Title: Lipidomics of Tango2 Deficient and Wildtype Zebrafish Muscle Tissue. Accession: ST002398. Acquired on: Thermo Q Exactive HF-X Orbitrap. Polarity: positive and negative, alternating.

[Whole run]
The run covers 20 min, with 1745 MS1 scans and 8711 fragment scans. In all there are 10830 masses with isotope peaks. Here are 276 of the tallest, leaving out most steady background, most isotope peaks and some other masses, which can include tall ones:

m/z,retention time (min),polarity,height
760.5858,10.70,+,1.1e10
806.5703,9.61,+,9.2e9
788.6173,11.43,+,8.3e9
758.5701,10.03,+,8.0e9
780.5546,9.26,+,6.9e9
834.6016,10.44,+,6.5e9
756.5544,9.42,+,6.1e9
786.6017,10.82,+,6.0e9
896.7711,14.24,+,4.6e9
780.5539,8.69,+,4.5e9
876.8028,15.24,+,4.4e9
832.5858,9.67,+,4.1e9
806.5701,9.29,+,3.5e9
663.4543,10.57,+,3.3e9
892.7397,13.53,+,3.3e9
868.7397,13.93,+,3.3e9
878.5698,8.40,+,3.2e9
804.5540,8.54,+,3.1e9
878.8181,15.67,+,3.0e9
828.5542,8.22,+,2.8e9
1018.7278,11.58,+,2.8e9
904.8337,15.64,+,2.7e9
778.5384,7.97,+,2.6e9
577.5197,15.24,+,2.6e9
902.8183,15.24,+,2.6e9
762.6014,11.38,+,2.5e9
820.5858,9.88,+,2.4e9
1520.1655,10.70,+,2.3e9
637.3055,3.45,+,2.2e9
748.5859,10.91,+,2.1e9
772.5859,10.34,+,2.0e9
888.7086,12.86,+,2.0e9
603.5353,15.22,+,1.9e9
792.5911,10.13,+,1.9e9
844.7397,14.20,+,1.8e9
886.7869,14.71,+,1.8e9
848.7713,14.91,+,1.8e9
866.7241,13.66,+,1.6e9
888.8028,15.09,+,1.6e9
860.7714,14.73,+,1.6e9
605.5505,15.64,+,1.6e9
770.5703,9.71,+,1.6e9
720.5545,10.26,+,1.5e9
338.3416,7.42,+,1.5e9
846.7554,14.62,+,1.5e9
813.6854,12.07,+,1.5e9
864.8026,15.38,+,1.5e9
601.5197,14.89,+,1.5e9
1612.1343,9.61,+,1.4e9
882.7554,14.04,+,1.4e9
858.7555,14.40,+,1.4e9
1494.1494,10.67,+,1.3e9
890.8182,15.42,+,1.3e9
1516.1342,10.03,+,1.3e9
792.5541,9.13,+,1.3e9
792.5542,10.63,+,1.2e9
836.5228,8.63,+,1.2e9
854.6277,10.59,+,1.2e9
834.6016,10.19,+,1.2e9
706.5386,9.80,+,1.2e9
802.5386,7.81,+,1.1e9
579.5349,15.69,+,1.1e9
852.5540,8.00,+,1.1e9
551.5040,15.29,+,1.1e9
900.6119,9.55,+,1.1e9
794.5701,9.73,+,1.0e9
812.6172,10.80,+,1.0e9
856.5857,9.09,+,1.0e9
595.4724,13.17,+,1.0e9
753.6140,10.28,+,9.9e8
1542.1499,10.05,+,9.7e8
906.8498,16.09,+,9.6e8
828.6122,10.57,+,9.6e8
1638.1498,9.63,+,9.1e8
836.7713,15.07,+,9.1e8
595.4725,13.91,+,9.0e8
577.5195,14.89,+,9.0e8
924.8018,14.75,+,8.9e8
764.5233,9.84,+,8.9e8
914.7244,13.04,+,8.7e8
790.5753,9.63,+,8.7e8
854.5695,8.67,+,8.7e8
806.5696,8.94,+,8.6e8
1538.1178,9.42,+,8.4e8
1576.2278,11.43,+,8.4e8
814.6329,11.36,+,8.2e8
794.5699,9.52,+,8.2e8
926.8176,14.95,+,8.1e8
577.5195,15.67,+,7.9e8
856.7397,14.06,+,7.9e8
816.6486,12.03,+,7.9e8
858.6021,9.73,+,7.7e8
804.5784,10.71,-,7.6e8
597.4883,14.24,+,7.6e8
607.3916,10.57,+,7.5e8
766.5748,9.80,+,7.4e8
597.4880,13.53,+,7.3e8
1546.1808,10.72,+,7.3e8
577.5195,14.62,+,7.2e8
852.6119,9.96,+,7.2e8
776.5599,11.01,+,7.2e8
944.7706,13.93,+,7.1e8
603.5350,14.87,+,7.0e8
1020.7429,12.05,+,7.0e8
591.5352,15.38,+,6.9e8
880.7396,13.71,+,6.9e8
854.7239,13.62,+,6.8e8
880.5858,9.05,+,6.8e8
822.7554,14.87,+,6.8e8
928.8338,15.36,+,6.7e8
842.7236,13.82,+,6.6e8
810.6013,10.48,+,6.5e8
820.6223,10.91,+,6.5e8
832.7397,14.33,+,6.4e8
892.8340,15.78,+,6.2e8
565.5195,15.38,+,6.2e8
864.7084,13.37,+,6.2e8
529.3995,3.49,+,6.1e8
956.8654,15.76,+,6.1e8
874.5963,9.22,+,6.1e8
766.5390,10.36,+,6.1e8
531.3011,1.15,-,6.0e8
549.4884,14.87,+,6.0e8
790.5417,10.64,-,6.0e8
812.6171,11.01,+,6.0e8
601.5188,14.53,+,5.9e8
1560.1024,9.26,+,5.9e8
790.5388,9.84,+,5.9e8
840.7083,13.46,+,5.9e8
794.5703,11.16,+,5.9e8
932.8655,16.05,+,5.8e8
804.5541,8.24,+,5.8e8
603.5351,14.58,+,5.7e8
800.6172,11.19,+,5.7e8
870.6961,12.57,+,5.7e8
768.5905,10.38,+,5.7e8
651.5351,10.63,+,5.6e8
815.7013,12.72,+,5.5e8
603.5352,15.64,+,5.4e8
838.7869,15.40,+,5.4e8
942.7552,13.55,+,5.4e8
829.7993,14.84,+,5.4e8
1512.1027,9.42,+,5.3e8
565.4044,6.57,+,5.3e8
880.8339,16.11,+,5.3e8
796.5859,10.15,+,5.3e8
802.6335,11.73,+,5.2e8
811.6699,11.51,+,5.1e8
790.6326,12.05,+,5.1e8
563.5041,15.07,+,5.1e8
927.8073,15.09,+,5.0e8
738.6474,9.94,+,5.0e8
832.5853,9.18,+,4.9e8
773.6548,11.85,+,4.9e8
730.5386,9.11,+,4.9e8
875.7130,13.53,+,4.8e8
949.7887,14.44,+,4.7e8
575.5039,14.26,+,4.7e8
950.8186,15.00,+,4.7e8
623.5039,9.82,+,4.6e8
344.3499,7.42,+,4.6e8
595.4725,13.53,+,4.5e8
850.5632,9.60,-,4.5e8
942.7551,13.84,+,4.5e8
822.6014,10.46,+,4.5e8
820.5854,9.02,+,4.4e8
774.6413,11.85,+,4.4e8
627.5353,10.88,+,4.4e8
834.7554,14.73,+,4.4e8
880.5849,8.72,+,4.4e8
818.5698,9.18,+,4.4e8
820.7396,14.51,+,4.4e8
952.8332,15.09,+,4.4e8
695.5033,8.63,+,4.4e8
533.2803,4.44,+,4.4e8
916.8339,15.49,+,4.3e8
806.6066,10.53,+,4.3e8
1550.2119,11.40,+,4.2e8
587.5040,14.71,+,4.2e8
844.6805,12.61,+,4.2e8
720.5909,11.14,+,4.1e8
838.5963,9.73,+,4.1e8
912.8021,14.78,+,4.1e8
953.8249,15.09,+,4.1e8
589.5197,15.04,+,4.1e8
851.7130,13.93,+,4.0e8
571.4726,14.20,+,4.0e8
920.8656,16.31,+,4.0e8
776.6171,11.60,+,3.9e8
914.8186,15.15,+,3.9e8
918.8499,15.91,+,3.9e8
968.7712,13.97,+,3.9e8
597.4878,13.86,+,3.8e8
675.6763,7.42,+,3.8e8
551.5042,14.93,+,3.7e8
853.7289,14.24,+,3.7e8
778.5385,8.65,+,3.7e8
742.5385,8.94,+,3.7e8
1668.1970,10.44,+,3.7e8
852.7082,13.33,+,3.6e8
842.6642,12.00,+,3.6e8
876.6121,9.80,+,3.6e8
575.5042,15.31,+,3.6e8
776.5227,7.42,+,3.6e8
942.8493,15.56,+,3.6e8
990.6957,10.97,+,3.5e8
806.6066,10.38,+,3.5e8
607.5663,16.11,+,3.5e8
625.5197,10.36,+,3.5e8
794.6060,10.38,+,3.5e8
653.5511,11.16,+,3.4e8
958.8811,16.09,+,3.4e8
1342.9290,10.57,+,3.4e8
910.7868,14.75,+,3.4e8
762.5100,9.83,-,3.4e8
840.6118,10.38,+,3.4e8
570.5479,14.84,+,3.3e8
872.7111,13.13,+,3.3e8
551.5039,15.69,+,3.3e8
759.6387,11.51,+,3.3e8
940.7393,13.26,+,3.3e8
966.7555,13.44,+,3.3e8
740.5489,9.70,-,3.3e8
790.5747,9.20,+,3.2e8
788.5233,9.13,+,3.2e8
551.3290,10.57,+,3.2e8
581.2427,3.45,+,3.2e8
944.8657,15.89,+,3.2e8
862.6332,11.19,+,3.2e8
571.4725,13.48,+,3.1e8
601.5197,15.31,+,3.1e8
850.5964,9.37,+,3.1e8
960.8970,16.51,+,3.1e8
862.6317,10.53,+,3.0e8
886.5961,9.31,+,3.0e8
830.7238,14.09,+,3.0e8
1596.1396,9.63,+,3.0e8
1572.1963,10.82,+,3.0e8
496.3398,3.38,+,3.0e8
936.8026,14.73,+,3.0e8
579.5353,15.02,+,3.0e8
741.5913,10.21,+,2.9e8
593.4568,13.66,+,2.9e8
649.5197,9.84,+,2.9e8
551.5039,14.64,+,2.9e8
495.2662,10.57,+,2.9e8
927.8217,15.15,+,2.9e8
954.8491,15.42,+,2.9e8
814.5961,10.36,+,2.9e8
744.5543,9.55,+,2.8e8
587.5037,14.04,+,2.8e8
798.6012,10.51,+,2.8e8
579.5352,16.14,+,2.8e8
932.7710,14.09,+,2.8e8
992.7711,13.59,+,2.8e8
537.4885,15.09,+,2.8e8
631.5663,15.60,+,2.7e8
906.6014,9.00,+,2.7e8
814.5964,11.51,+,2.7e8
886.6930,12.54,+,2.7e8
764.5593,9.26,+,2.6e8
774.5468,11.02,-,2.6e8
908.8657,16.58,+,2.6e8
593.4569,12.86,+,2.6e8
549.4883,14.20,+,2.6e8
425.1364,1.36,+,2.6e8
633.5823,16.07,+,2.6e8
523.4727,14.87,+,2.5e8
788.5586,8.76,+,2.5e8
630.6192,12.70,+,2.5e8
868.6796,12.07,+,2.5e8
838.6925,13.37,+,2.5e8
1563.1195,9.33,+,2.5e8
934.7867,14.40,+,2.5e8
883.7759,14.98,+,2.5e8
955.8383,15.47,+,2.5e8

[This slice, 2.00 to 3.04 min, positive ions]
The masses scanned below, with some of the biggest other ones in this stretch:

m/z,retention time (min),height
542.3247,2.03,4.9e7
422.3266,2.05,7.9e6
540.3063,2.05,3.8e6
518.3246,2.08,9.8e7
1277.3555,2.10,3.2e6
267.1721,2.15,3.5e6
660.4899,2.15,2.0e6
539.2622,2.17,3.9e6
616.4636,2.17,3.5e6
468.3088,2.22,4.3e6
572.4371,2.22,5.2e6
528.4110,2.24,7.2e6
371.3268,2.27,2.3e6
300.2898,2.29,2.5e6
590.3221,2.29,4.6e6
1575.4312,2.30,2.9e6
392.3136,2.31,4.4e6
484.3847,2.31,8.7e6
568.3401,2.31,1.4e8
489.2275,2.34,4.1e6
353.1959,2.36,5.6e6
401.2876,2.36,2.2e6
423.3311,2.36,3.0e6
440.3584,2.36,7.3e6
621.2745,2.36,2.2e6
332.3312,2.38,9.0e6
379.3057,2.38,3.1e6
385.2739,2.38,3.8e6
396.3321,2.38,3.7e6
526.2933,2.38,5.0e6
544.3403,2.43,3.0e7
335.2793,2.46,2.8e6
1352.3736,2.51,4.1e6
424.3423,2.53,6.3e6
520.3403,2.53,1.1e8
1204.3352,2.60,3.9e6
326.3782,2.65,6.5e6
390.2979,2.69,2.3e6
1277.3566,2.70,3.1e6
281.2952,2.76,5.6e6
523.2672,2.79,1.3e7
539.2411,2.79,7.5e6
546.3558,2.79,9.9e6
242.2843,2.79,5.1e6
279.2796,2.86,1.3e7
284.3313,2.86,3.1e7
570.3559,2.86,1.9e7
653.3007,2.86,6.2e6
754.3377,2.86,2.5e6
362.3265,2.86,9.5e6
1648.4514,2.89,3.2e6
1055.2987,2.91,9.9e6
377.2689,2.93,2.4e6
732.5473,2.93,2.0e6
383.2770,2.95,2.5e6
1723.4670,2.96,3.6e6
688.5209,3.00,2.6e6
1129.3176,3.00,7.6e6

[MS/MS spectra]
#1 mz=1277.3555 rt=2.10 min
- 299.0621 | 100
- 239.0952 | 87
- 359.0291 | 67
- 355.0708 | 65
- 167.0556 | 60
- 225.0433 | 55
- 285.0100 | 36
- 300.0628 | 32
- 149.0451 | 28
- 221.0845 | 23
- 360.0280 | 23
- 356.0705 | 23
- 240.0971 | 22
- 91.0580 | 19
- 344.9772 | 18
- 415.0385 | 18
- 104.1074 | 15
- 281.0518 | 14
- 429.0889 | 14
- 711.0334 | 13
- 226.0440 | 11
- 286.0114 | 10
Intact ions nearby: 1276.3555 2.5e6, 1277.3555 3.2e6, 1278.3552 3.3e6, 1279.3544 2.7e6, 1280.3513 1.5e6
By mass alone: 149.0451 C5H9O5+, 104.1074 C5H14NO+. Often a marker: 104.1074 (choline); isomers are possible. Formula: undetermined. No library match.

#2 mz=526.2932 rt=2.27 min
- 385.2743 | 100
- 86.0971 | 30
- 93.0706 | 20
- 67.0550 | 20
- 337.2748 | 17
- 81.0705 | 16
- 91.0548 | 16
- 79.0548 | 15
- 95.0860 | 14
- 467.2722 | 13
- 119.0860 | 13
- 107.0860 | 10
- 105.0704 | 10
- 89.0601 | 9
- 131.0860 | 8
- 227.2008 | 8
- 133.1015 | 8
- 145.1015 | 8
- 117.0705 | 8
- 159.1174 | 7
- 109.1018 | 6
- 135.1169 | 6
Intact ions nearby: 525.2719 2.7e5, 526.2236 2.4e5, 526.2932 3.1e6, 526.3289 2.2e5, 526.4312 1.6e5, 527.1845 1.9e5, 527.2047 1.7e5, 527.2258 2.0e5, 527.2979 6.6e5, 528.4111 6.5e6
Level 3: LPE 22:6 | C27H44NO7P | [M+H]+.
Annotated peaks:
385.2743 C25H37O3+ (loss of C2H8NO4P)
337.2748 C21H37O3+ (loss of C6H8NO4P)
227.2008 C14H27O2+
159.1174 C12H15+
145.1015 C11H13+
135.1169 C10H15+
133.1015 C10H13+
131.0860 C10H11+
119.0860 C9H11+
117.0705 C9H9+
109.1018 C8H13+
107.0860 C8H11+
105.0704 C8H9+
95.0860 C7H11+
93.0706 C7H9+
91.0548 C7H7+
81.0705 C6H9+
79.0548 C6H7+
67.0550 C5H7+

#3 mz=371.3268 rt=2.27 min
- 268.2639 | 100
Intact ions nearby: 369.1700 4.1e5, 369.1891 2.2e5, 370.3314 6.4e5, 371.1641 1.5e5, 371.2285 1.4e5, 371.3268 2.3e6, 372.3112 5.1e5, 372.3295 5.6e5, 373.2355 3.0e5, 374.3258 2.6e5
The ion is C21H43N2O3+. (p = 1.00).
Annotated peaks:
268.2639 C17H34NO+ (loss of C4H9NO2)

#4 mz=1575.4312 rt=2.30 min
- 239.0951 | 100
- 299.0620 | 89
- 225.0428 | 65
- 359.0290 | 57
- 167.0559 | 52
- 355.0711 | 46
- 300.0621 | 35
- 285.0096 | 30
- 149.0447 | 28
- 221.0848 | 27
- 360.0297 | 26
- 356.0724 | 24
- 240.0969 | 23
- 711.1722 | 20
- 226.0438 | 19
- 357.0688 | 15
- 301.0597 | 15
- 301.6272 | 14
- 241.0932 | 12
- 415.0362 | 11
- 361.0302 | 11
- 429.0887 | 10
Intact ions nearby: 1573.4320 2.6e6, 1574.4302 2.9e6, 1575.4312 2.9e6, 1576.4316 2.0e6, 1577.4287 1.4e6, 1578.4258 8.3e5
Reads as siloxane background ion. (p = 0.95)

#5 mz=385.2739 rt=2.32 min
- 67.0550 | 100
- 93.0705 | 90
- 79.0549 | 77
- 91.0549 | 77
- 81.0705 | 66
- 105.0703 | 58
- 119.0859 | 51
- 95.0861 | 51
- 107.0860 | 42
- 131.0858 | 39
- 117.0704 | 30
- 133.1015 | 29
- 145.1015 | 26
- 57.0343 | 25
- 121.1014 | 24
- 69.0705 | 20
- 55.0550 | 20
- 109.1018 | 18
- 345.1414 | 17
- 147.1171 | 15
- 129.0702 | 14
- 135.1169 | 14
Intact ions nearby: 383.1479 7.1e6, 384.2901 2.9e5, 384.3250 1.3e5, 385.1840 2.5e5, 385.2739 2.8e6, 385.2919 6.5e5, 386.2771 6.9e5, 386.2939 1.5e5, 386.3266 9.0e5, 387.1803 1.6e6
Appears at about the same time as scan 2, which has this ion among its fragments, so it may be a piece broken off in the ion source. From this scan alone: The ion is C25H37O3+. (p = 0.99).
Annotated peaks:
147.1171 C11H15+
145.1015 C11H13+
135.1169 C10H15+
133.1015 C10H13+
131.0858 C10H11+
129.0702 C10H9+
121.1014 C9H13+
119.0859 C9H11+
117.0704 C9H9+
109.1018 C8H13+
107.0860 C8H11+
105.0703 C8H9+
95.0861 C7H11+
93.0705 C7H9+
91.0549 C7H7+
81.0705 C6H9+
79.0549 C6H7+
69.0705 C5H9+
67.0550 C5H7+
57.0343 C3H5O+
55.0550 C4H7+

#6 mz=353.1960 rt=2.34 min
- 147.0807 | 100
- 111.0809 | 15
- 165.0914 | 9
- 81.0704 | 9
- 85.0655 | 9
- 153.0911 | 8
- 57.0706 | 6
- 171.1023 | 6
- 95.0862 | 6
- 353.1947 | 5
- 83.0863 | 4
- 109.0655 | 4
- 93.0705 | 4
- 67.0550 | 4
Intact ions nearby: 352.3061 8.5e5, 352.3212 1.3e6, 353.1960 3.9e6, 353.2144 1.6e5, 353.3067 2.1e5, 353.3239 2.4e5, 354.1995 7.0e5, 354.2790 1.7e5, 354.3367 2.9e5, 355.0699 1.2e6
The ion is C19H29O6+. (p = 0.98).
Annotated peaks:
353.1947 C19H29O6+ precursor
171.1023 C9H15O3+ (loss of C10H14O3)
165.0914 C10H13O2+ (loss of C9H16O4)
153.0911 C9H13O2+
147.0807 C10H11O+
111.0809 C7H11O+
109.0655 C7H9O+
95.0862 C7H11+
93.0705 C7H9+
85.0655 C5H9O+
83.0863 C6H11+
81.0704 C6H9+
67.0550 C5H7+
57.0706 C4H9+

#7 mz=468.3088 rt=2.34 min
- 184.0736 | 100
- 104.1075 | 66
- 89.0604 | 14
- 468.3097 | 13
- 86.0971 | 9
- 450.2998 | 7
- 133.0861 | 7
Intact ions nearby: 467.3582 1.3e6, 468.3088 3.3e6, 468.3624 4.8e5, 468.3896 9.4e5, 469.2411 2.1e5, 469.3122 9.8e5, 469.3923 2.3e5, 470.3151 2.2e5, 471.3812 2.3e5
Lipid: LPC 14:0 (C22H46NO7P, [M+H]+). Branching and the place of the chain on the backbone are not determined.
Annotated peaks:
468.3097 C22H47NO7P+ precursor
450.2998 C22H45NO6P+ (loss of H2O)
184.0736 C5H15NO4P+
133.0861 C6H13O3+
104.1075 C5H14NO+
89.0604 C4H9O2+
86.0971 C5H12N+

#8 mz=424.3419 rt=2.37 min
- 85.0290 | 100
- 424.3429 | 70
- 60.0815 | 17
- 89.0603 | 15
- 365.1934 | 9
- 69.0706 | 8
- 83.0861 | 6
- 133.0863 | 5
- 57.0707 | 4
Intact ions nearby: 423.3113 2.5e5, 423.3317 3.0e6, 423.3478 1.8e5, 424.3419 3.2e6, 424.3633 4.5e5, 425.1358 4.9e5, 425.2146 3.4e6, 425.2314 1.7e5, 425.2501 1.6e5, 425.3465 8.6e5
The ion is C25H46NO4+. (p = 1.00). Class: Fatty Acyls.
Annotated peaks:
424.3429 C25H46NO4+ precursor
85.0290 C4H5O2+
83.0861 C6H11+
69.0706 C5H9+
60.0815 C3H10N+
57.0707 C4H9+

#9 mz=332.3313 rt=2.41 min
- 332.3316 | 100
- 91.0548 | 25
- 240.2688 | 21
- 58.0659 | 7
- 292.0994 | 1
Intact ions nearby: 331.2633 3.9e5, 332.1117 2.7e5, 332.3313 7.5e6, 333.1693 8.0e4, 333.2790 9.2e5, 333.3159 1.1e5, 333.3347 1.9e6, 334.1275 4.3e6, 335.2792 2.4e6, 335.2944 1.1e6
Benzyl-dimethyl-tetradecylammonium, CCCCCCCCCCCCCC[N+](C)(C)Cc1ccccc1 or a close isomer (C23H42N, [M]+). (p = 0.96). Class: Benzene and substituted derivatives.
Annotated peaks:
332.3316 C23H42N+ precursor
240.2688 C16H34N+ (loss of C7H8)
91.0548 C7H7+
58.0659 C3H8N+

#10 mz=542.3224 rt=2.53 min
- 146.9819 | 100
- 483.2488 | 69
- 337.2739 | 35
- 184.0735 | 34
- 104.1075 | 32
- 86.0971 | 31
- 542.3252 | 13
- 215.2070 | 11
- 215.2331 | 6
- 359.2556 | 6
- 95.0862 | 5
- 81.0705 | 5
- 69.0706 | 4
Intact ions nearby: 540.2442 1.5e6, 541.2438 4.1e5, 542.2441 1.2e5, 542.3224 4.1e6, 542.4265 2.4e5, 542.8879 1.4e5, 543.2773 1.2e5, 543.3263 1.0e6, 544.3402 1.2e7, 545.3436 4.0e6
C26H50NNaO7P+; most likely C26H50NO7P as [M+Na]+. No structure assigned. (p = 0.97). Class: Glycerophospholipids.
Annotated peaks:
542.3252 C26H50NNaO7P+ precursor
483.2488 C23H41NaO7P+ (loss of C3H9N)
337.2739 C19H38NaO3+
146.9819 C2H5NaO4P+
104.1075 C5H14NO+
95.0862 C7H11+
86.0971 C5H12N+
81.0705 C6H9+
69.0706 C5H9+

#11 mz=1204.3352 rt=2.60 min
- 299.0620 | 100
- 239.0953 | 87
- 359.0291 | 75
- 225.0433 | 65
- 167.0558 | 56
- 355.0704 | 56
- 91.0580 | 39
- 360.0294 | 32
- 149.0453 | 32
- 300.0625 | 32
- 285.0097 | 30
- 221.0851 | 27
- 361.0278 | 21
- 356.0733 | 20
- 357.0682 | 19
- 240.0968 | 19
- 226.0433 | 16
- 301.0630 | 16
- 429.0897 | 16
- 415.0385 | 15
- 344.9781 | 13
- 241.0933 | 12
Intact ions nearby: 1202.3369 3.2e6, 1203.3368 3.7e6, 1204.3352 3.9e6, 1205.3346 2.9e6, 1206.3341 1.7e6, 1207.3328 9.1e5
By mass alone: 149.0453 C5H9O5+. Formula: undetermined. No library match.

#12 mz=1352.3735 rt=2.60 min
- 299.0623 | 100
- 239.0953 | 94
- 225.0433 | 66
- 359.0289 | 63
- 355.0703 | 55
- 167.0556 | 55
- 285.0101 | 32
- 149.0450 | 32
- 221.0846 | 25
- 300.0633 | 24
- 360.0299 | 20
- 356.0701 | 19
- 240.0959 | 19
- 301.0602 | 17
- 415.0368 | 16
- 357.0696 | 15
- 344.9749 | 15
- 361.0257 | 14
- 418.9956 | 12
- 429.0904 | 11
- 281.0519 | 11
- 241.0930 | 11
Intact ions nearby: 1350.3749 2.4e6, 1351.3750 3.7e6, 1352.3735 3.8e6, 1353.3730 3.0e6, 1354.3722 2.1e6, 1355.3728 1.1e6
By mass alone: 149.0450 C5H9O5+. Formula: undetermined. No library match.

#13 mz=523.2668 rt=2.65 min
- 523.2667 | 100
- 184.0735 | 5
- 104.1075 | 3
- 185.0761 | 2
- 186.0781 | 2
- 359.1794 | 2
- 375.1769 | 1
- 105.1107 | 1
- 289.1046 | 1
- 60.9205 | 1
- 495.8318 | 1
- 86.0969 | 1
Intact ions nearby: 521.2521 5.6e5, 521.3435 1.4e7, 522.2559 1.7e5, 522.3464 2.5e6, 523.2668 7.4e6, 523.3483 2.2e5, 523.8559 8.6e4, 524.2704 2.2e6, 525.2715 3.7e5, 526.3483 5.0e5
By mass alone: 104.1075 C5H14NO+, 86.0969 C5H12N+. Often a marker: 104.1075 (choline); isomers are possible. Formula: undetermined. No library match.

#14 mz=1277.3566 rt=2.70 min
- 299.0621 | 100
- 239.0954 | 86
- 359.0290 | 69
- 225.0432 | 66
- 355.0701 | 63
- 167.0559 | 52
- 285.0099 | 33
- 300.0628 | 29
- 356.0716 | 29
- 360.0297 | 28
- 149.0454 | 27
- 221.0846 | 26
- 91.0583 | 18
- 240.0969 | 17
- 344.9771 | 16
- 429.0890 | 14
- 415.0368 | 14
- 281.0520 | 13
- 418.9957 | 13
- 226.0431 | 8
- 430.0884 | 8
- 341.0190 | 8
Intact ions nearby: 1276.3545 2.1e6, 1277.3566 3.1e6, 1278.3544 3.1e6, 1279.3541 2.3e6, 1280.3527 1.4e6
By mass alone: 149.0454 C5H9O5+. Formula: undetermined. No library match.

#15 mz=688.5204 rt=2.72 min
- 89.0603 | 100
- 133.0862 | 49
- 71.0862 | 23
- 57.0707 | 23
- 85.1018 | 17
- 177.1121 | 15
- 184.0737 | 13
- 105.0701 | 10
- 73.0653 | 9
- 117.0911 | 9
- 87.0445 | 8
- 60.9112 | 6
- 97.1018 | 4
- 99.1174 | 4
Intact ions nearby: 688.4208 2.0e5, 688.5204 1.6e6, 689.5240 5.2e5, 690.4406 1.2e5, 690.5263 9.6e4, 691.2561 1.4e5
Tentatively CCCCCCCCCCCCOCCOCCOCCOCCOCCOCCOCCOCCOCCOCCOCCO or a related isomer (C34H70O12, [M+NH4]+). (p = 0.57).
Annotated peaks:
177.1121 C8H17O4+
133.0862 C6H13O3+
117.0911 C6H13O2+
105.0701 C8H9+
99.1174 C7H15+
97.1018 C7H13+
89.0603 C4H9O2+
87.0445 C4H7O2+
85.1018 C6H13+
73.0653 C4H9O+
71.0862 C5H11+
57.0707 C4H9+

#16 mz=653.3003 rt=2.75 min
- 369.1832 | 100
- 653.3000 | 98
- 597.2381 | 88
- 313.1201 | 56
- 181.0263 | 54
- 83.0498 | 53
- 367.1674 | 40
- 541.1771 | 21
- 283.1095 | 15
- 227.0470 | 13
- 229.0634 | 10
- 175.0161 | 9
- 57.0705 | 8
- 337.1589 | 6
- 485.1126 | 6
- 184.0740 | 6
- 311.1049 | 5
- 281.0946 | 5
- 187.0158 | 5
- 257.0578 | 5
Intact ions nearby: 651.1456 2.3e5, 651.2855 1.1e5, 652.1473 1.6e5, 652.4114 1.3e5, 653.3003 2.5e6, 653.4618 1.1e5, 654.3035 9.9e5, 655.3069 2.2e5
Tentative composition C33H51O9P2+. (p = 0.58).
Annotated peaks:
653.3000 C33H51O9P2+ precursor
541.1771 C25H35O9P2+ (loss of C8H16)
369.1832 C19H30O5P+
367.1674 C19H28O5P+
311.1049 C15H20O5P+
281.0946 C14H18O4P+
257.0578 C11H14O5P+
229.0634 C10H14O4P+
227.0470 C10H12O4P+
187.0158 C7H8O4P+
181.0263 C5H10O5P+
175.0161 C6H8O4P+
83.0498 C5H7O+
57.0705 C4H9+

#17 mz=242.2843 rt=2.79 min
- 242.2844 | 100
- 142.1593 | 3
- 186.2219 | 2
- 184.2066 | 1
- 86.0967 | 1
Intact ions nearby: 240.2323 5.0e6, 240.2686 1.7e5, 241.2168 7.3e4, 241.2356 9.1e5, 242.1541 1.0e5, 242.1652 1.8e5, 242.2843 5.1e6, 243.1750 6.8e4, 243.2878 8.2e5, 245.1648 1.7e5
[M]+ of C16H36N; best candidate, uncertain: Tetrabutylammonium, CCCC[N+](CCCC)(CCCC)CCCC. (p = 0.63). Class: Organonitrogen compounds.
Possible structures for C16H36N [M]+ (probability):
Tetrabutylammonium, CCCC[N+](CCCC)(CCCC)CCCC, p=63%
other, p=37%
Annotated peaks:
242.2844 C16H36N+ precursor
186.2219 C12H28N+ (loss of C4H8)
184.2066 C12H26N+ (loss of C4H10)
142.1593 C9H20N+ (loss of C7H16)
86.0967 C5H12N+ (loss of C11H24)

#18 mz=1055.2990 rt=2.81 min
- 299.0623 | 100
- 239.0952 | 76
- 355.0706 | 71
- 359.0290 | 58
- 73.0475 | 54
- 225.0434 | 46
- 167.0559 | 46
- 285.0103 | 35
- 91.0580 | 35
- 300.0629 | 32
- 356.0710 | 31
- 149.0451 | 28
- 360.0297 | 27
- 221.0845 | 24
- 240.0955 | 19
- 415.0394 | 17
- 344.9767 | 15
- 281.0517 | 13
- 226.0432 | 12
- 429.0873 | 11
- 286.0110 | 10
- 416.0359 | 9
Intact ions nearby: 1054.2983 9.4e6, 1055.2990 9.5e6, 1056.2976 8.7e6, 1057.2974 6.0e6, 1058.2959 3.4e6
By mass alone: 149.0451 C5H9O5+. Formula: undetermined. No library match.

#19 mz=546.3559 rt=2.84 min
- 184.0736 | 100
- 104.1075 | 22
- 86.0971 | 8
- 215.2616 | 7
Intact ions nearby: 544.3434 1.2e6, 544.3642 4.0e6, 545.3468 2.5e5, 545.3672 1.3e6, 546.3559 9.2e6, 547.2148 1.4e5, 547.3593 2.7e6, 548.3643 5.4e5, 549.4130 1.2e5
[M+H]+ of LPC 20:3, C28H52NO7P (rule-based lipid annotation).
Annotated peaks:
184.0736 C5H15NO4P+
104.1075 C5H14NO+
86.0971 C5H12N+

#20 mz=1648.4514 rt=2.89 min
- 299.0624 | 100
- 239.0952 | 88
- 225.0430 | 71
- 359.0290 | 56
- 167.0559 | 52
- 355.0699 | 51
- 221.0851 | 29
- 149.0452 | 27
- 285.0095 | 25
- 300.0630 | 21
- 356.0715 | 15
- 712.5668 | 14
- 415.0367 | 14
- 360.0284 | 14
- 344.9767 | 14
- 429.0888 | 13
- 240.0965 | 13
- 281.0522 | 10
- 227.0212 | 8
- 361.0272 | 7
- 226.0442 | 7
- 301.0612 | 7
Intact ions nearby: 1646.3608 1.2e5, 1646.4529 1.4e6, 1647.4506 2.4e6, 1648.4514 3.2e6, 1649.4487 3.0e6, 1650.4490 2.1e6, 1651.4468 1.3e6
Reads as siloxane background ion. (p = 0.95)

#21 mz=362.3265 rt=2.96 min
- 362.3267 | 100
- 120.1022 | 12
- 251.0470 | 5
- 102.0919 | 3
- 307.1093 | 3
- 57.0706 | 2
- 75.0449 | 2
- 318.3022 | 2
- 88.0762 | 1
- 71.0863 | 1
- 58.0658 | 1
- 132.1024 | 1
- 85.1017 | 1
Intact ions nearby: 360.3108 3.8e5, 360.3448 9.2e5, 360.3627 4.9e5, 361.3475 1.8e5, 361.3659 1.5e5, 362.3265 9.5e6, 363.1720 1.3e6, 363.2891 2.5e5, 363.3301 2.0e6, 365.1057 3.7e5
C20H44NO4+; most likely C20H44NO4 as [M]+. No structure assigned. (p = 0.90). Class: Organonitrogen compounds.
Possible structures for C20H44NO4 [M]+ (probability):
CCCCCCCCCCCCOCC(O)C[N+](C)(CCO)CCO, p=28%
other, p=72%
Annotated peaks:
362.3267 C20H44NO4+ precursor
318.3022 C18H40NO3+ (loss of C2H4O)
132.1024 C6H14NO2+
120.1022 C5H14NO2+
102.0919 C5H12NO+
88.0762 C4H10NO+
85.1017 C6H13+
75.0449 C3H7O2+
71.0863 C5H11+
58.0658 C3H8N+
57.0706 C4H9+

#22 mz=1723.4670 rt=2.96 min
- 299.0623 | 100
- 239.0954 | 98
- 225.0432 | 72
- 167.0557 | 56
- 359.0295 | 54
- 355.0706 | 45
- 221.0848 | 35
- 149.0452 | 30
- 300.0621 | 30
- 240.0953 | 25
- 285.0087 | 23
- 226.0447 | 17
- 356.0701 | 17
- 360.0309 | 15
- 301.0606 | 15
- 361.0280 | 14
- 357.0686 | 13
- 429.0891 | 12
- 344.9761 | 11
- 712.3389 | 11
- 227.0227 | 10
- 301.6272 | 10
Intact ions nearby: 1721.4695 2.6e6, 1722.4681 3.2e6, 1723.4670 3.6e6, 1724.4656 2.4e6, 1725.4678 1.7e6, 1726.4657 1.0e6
Reads as siloxane background ion. (p = 0.95)

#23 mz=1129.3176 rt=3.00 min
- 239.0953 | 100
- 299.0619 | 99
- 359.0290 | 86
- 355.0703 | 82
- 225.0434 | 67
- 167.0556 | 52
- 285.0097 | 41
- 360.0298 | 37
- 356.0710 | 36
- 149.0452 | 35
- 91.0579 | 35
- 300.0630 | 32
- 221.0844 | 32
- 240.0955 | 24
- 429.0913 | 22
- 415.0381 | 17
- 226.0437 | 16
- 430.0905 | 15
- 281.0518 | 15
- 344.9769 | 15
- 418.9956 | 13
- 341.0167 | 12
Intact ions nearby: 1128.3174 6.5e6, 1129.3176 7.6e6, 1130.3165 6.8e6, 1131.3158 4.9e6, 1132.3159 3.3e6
By mass alone: 149.0452 C5H9O5+. Formula: undetermined. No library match.

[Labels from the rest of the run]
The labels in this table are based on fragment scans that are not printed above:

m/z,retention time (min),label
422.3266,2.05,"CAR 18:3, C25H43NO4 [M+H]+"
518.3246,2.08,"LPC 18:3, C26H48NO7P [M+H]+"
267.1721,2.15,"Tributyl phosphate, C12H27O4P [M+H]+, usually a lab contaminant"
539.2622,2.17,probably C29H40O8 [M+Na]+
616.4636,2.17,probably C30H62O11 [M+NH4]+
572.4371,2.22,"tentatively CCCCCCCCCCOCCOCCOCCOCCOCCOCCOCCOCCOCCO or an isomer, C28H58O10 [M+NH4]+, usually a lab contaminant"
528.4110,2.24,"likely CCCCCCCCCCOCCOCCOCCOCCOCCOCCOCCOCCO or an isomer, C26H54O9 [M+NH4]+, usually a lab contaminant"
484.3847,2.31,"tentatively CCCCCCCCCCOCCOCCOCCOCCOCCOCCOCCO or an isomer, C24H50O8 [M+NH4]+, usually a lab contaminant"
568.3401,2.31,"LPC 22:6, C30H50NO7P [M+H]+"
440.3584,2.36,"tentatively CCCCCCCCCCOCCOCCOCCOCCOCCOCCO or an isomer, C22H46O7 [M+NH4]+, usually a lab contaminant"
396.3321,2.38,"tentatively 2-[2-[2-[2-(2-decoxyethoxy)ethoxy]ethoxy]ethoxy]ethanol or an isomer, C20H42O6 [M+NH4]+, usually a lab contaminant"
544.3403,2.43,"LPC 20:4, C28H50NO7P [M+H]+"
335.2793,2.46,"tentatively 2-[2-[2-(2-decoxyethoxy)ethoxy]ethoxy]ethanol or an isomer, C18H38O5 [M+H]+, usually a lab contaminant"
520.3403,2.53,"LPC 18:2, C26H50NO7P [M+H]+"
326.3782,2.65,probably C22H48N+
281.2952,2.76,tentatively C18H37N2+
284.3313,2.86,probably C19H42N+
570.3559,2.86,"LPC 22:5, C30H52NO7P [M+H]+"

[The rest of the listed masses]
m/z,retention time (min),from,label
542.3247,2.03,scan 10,probably C26H50NO7P [M+Na]+
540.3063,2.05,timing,probably [M+Na]+ of the molecule that gives 518.3246 (LPC 18:3)
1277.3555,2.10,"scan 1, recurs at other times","unlabelled (perhaps background, or a peak's tail)"
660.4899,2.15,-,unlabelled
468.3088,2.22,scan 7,"LPC 14:0, C22H46NO7P [M+H]+"
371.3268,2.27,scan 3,C21H43N2O3+
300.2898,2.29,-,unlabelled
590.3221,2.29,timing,probably [M+Na]+ of the molecule that gives 568.3401 (LPC 22:6)
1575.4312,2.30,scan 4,probably a siloxane background ion
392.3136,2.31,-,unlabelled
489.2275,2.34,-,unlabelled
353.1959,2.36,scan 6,C19H29O6+
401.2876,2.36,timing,"probably [M+Na]+ of the molecule that gives 396.3321 (C20H42O6), usually a lab contaminant"
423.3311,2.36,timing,"probably [M+H]+ of the molecule that gives 440.3584 (tentatively CCCCCCCCCCOCCOCCOCCOCCOCCOCCO or an isomer), usually a lab contaminant"
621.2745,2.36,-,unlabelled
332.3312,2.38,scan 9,"Benzyl-dimethyl-tetradecylammonium or an isomer, C23H42N [M]+, usually a lab contaminant"
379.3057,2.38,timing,"probably [M+H]+ of the molecule that gives 396.3321 (C20H42O6), usually a lab contaminant"
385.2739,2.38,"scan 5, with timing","C25H37O3+, probably an in-source fragment of the molecule that gives 526.2933 (LPE 22:6)"
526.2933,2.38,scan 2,"LPE 22:6, C27H44NO7P [M+H]+"
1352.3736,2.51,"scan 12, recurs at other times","unlabelled (perhaps background, or a peak's tail)"
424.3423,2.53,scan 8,C25H46NO4+
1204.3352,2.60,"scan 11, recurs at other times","unlabelled (perhaps background, or a peak's tail)"
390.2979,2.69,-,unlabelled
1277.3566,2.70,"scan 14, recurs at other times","unlabelled (perhaps background, or a peak's tail)"
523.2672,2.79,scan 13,unlabelled
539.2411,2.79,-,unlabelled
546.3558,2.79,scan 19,"LPC 20:3, C28H52NO7P [M+H]+"
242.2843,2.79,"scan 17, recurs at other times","tentatively Tetrabutylammonium, C16H36N [M]+, usually a lab contaminant (perhaps background, or a peak's tail)"
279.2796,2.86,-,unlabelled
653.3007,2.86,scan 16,tentatively C33H51O9P2+
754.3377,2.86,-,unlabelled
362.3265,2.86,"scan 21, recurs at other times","probably C20H44NO4 [M]+ (perhaps background, or a peak's tail)"
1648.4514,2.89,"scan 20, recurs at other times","probably a siloxane background ion (perhaps background, or a peak's tail)"
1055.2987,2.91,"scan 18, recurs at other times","unlabelled (perhaps background, or a peak's tail)"
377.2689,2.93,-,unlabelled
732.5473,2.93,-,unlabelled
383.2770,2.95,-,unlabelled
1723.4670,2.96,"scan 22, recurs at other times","probably a siloxane background ion (perhaps background, or a peak's tail)"
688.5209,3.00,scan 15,"tentatively CCCCCCCCCCCCOCCOCCOCCOCCOCCOCCOCCOCCOCCOCCOCCO or an isomer, C34H70O12 [M+NH4]+, usually a lab contaminant"
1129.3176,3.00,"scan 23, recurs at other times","unlabelled (perhaps background, or a peak's tail)"

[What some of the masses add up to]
- At 2.08 min, 2 masses probably come from one molecule, LPC 18:3 (C26H48NO7P): 518.3246 [M+H]+ and 540.3063 [M+Na]+.
- At 2.31 min, 2 masses probably come from one molecule, LPC 22:6 (C30H50NO7P): 568.3401 [M+H]+ and 590.3221 [M+Na]+.
- At 2.36 min, 2 masses probably come from one molecule, tentatively CCCCCCCCCCOCCOCCOCCOCCOCCOCCO or an isomer (C22H46O7), usually a lab contaminant: 440.3584 [M+NH4]+ and 423.3311 [M+H]+.
- At 2.38 min, 2 masses probably come from one molecule, LPE 22:6 (C27H44NO7P): 526.2933 [M+H]+ and 385.2739 fragment.
- At 2.38 min, 3 masses probably come from one molecule, tentatively 2-[2-[2-[2-(2-decoxyethoxy)ethoxy]ethoxy]ethoxy]ethanol or an isomer (C20H42O6), usually a lab contaminant: 396.3321 [M+NH4]+, 379.3057 [M+H]+ and 401.2876 [M+Na]+.